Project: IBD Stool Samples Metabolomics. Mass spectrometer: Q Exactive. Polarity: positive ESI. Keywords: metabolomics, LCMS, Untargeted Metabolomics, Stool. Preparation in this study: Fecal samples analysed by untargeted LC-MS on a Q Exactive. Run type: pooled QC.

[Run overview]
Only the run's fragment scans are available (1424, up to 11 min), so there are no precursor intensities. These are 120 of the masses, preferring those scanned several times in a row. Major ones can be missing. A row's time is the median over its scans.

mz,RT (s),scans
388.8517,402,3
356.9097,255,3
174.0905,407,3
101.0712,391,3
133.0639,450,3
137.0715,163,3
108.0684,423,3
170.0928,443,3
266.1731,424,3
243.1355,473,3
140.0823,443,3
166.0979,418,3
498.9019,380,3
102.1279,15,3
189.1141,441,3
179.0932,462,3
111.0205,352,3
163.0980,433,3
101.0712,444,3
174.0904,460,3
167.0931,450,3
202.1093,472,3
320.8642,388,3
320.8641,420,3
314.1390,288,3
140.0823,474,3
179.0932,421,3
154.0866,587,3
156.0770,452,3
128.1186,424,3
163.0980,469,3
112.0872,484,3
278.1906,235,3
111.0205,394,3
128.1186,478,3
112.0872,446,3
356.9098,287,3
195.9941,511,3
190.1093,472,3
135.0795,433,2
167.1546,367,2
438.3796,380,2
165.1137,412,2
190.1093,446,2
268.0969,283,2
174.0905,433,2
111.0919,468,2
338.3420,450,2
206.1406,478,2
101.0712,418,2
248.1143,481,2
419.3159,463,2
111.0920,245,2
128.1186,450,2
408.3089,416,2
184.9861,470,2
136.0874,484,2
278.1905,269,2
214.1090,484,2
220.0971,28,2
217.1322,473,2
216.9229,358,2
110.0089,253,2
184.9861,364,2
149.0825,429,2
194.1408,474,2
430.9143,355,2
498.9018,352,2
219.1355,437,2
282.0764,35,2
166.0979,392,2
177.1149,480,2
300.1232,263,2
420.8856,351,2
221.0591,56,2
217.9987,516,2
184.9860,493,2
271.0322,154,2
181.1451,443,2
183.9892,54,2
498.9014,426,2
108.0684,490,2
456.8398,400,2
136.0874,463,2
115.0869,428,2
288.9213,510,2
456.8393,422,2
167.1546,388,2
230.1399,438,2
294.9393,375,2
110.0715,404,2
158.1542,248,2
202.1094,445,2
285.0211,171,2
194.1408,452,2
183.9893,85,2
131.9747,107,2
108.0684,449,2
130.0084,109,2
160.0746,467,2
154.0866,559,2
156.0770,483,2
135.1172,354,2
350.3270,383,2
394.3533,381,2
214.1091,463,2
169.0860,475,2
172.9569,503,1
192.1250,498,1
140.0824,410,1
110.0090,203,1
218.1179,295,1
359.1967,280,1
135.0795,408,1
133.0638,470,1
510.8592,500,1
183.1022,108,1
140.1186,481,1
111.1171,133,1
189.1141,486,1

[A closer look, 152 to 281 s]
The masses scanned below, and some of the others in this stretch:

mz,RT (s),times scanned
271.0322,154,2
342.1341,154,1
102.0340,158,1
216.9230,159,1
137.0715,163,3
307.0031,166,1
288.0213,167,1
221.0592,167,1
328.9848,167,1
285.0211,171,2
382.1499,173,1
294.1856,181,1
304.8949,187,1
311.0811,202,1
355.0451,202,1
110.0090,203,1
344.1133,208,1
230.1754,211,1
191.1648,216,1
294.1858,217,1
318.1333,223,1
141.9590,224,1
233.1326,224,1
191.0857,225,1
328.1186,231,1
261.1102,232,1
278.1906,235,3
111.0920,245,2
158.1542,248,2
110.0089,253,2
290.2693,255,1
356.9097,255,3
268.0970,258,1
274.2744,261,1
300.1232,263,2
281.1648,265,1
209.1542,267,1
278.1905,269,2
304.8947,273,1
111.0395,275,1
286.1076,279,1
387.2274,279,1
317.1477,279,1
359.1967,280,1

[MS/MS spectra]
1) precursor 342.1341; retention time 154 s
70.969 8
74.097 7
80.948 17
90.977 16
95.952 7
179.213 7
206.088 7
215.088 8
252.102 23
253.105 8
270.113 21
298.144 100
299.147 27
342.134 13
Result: Ion formula probably C19H20NO5+. Another ion of the same compound would help confirm this. Estimated probability 0.60.
Assigned peaks: 74.097: C4H12N+ | 252.102: C16H14NO2+ loss of C3H6O3 | 270.113: C16H16NO3+ loss of C3H4O2 | 298.144: C18H20NO3+ loss of CO2 | 342.134: C19H20NO5+ precursor

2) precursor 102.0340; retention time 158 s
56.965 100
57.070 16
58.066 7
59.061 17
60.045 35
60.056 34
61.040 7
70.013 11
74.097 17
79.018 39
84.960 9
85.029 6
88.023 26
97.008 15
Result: Unassigned.

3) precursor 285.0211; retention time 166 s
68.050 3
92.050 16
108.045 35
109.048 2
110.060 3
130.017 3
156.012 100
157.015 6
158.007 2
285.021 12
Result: [M+H]+ of Sulfachloropyridazine (C10H9ClN4O2S); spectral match. Nc1ccc(S(=O)(=O)Nc2ccc(Cl)nn2)cc1 Ambiguous: Sulfaclozine (Nc1ccc(S(=O)(=O)Nc2cncc(Cl)n2)cc1) fits too. Compound class: Benzene and substituted derivatives.
Assigned peaks: 68.050: C4H6N+ | 92.050: C6H6N+ | 108.045: C6H6NO+ | 110.060: C6H8NO+ | 130.017: C4H5ClN3+ | 156.012: C6H6NO2S+ | 285.021: C10H10ClN4O2S+ precursor

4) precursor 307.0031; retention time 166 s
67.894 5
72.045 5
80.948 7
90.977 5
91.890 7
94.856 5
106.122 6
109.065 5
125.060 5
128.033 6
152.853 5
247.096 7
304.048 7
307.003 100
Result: Elutes with scan 3, and together they fit one molecule, C10H9ClN4O2S, as [M+H]+ there and [M+Na]+ here. So this ion is probably C10H9ClN4NaO2S+.

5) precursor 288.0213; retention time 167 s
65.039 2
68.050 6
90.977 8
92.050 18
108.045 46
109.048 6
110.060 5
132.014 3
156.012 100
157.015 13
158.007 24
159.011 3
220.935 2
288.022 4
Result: Tentatively Cc1onc(NS(=O)(=O)c2ccc(N)cc2)c1Cl (C10H10ClN3O3S, [M+H]+). Estimated probability 0.67.
Assigned peaks: 68.050: C4H6N+ | 92.050: C6H6N+ | 108.045: C6H6NO+ | 110.060: C6H8NO+ | 156.012: C6H6NO2S+ | 288.022: C10H11ClN3O3S+ precursor
Possible structures for C10H10ClN3O3S [M+H]+ (probability): 67% Cc1onc(NS(=O)(=O)c2ccc(N)cc2)c1Cl | 33% not listed

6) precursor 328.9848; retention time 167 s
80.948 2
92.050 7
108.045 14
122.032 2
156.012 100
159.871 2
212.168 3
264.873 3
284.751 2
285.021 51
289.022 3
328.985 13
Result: Appears at about the same time as scan 3, and the two masses fit one molecule, C10H9ClN4O2S, as [M+H]+ there and [M+2Na-H]+ here. From this scan alone: Fragments with one fitting formula: 108.045 C6H6NO+, 92.050 C6H6N+.

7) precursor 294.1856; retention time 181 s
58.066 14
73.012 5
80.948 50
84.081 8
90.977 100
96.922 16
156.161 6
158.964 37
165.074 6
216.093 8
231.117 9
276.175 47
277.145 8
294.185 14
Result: C20H24NO+; most likely C20H23NO as [M+H]+. No structure assigned. Much of the strong signal is not assigned to this ion.

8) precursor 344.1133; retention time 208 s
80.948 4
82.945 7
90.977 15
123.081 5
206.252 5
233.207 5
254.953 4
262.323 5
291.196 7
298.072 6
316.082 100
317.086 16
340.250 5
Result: Ion formula probably C18H18NO6+. This scan alone may not settle the call. Estimated probability 0.81.
Assigned peaks: 123.081: C8H11O+ | 298.072: C16H12NO5+ loss of C2H6O | 316.082: C16H14NO6+ loss of C2H4

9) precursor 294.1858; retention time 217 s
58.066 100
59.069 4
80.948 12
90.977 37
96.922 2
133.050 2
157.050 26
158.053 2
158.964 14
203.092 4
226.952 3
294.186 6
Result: Ion formula probably C20H24NO+. Another ion of the same compound would help confirm this. Estimated probability 0.67.
Assigned peaks: 58.066: C3H8N+ | 294.186: C20H24NO+ precursor

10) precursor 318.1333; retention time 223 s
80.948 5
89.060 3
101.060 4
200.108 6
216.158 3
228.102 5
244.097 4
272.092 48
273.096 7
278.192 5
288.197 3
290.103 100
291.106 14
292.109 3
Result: C17H20NO5+; most likely C17H19NO5 as [M+H]+. No structure assigned. Estimated probability 0.86.
Assigned peaks: 200.108: C13H14NO+ | 228.102: C14H14NO2+ loss of C3H6O3 | 244.097: C14H14NO3+ loss of C3H6O2 | 272.092: C15H14NO4+ loss of C2H6O | 290.103: C15H16NO5+ loss of C2H4

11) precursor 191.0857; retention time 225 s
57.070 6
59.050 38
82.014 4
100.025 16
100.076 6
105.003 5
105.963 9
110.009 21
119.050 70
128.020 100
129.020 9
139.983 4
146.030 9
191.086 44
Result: Composition C15H11+; not identified further. May be an in-source fragment. Much of the strong signal is not assigned to this ion.

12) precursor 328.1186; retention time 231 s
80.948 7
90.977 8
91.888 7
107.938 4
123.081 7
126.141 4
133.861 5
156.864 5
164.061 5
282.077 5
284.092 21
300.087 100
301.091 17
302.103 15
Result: Candidate ion formulas, none certain: C18H18NO5+, score 0.68. Top candidate: [M+H]+ of C18H17NO5. Assuming C18H18NO5+: peaks explained: 302.103 C16H16NO5+, 300.087 C16H14NO5+, 284.092 C16H14NO4+, 282.077 C16H12NO4+, 123.081 C8H11O+. Precursor loses C2H4 to 300.087.

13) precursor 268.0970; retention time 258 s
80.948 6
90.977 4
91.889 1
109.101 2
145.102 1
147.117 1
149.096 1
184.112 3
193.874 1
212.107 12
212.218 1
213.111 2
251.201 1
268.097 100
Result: Composition C16H14NO3+; not identified further.

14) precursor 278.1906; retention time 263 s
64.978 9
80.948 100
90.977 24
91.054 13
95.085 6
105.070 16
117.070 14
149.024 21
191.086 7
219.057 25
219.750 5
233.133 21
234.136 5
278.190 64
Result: Composition C20H24N+; not identified further. Much of the strong signal is not assigned to this ion.

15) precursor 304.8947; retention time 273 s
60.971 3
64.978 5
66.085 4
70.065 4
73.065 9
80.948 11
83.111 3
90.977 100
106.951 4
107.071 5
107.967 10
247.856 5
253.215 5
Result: Fragments with one fitting formula: 73.065 C4H9O+.

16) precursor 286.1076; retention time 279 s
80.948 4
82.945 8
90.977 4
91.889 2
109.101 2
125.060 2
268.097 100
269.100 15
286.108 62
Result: [M+H]+ of C16H15NO4, probably Coumarin 343, O=C(O)c1cc2cc3c4c(c2oc1=O)CCCN4CCC3. Estimated probability 0.74. Class: Coumarins and derivatives.
Assigned peaks: 268.097: C16H14NO3+ loss of H2O | 286.108: C16H16NO4+ precursor
Possible structures for C16H15NO4 [M+H]+ (probability): 74% Coumarin 343, O=C(O)c1cc2cc3c4c(c2oc1=O)CCCN4CCC3 | 26% not listed

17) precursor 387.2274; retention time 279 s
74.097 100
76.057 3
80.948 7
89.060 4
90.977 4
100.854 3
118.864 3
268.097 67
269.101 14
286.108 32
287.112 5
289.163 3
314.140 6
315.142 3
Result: C22H31N2O4+; most likely C22H30N2O4 as [M+H]+. No structure assigned. Estimated probability 0.89.
Assigned peaks: 74.097: C4H12N+ | 286.108: C16H16NO4+ | 314.140: C18H20NO4+ loss of C4H11N

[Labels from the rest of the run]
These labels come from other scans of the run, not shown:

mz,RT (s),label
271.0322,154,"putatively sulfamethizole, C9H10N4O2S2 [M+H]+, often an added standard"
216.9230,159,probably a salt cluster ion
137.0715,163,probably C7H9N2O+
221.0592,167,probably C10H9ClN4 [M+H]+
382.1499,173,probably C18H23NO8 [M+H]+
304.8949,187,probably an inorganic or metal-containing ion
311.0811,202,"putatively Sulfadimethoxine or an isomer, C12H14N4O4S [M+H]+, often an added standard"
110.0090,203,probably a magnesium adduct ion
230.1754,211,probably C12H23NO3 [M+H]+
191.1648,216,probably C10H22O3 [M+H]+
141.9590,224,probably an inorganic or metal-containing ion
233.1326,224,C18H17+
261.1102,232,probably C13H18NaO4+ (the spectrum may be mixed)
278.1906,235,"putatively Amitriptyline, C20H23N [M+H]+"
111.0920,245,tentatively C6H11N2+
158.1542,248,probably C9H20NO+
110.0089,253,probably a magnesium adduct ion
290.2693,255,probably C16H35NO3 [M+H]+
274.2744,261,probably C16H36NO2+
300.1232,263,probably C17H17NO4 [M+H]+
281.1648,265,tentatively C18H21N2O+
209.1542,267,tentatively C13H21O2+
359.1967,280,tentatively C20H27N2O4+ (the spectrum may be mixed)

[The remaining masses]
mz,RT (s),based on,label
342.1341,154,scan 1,tentatively C19H20NO5+
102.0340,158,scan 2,unlabelled
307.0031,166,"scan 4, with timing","probably [M+Na]+ of the molecule that gives 285.0211 (putatively Sulfachloropyridazine or an isomer), often an added standard"
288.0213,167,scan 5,"tentatively Cc1onc(NS(=O)(=O)c2ccc(N)cc2)c1Cl, C10H10ClN3O3S [M+H]+, often an added standard"
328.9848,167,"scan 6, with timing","probably [M+2Na-H]+ of the molecule that gives 285.0211 (putatively Sulfachloropyridazine or an isomer), often an added standard"
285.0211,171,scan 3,"putatively Sulfachloropyridazine or an isomer, C10H9ClN4O2S [M+H]+, often an added standard"
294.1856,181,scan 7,probably C20H23NO [M+H]+ (the spectrum may be mixed)
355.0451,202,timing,"probably [M+2Na-H]+ of the molecule that gives 311.0811 (putatively Sulfadimethoxine or an isomer), often an added standard"
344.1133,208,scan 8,tentatively C18H18NO6+
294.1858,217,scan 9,tentatively C20H24NO+
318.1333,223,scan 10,probably C17H19NO5 [M+H]+
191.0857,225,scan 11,probably C15H11+ (the spectrum may be mixed)
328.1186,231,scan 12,unlabelled
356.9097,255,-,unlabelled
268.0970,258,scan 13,probably C16H14NO3+
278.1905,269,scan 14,probably C20H24N+ (the spectrum may be mixed)
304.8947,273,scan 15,unlabelled
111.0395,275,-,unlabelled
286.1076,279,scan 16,"likely Coumarin 343, C16H15NO4 [M+H]+, usually a lab contaminant"
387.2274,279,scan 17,probably C22H30N2O4 [M+H]+
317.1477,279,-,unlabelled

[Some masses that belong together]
- At 171 s, 3 masses probably come from one molecule, putatively Sulfachloropyridazine or an isomer (C10H9ClN4O2S), often an added standard: 285.0211 [M+H]+, 307.0031 [M+Na]+ and 328.9848 [M+2Na-H]+.
- At 202 s, 2 masses probably come from one molecule, putatively Sulfadimethoxine or an isomer (C12H14N4O4S), often an added standard: 311.0811 [M+H]+ and 355.0451 [M+2Na-H]+.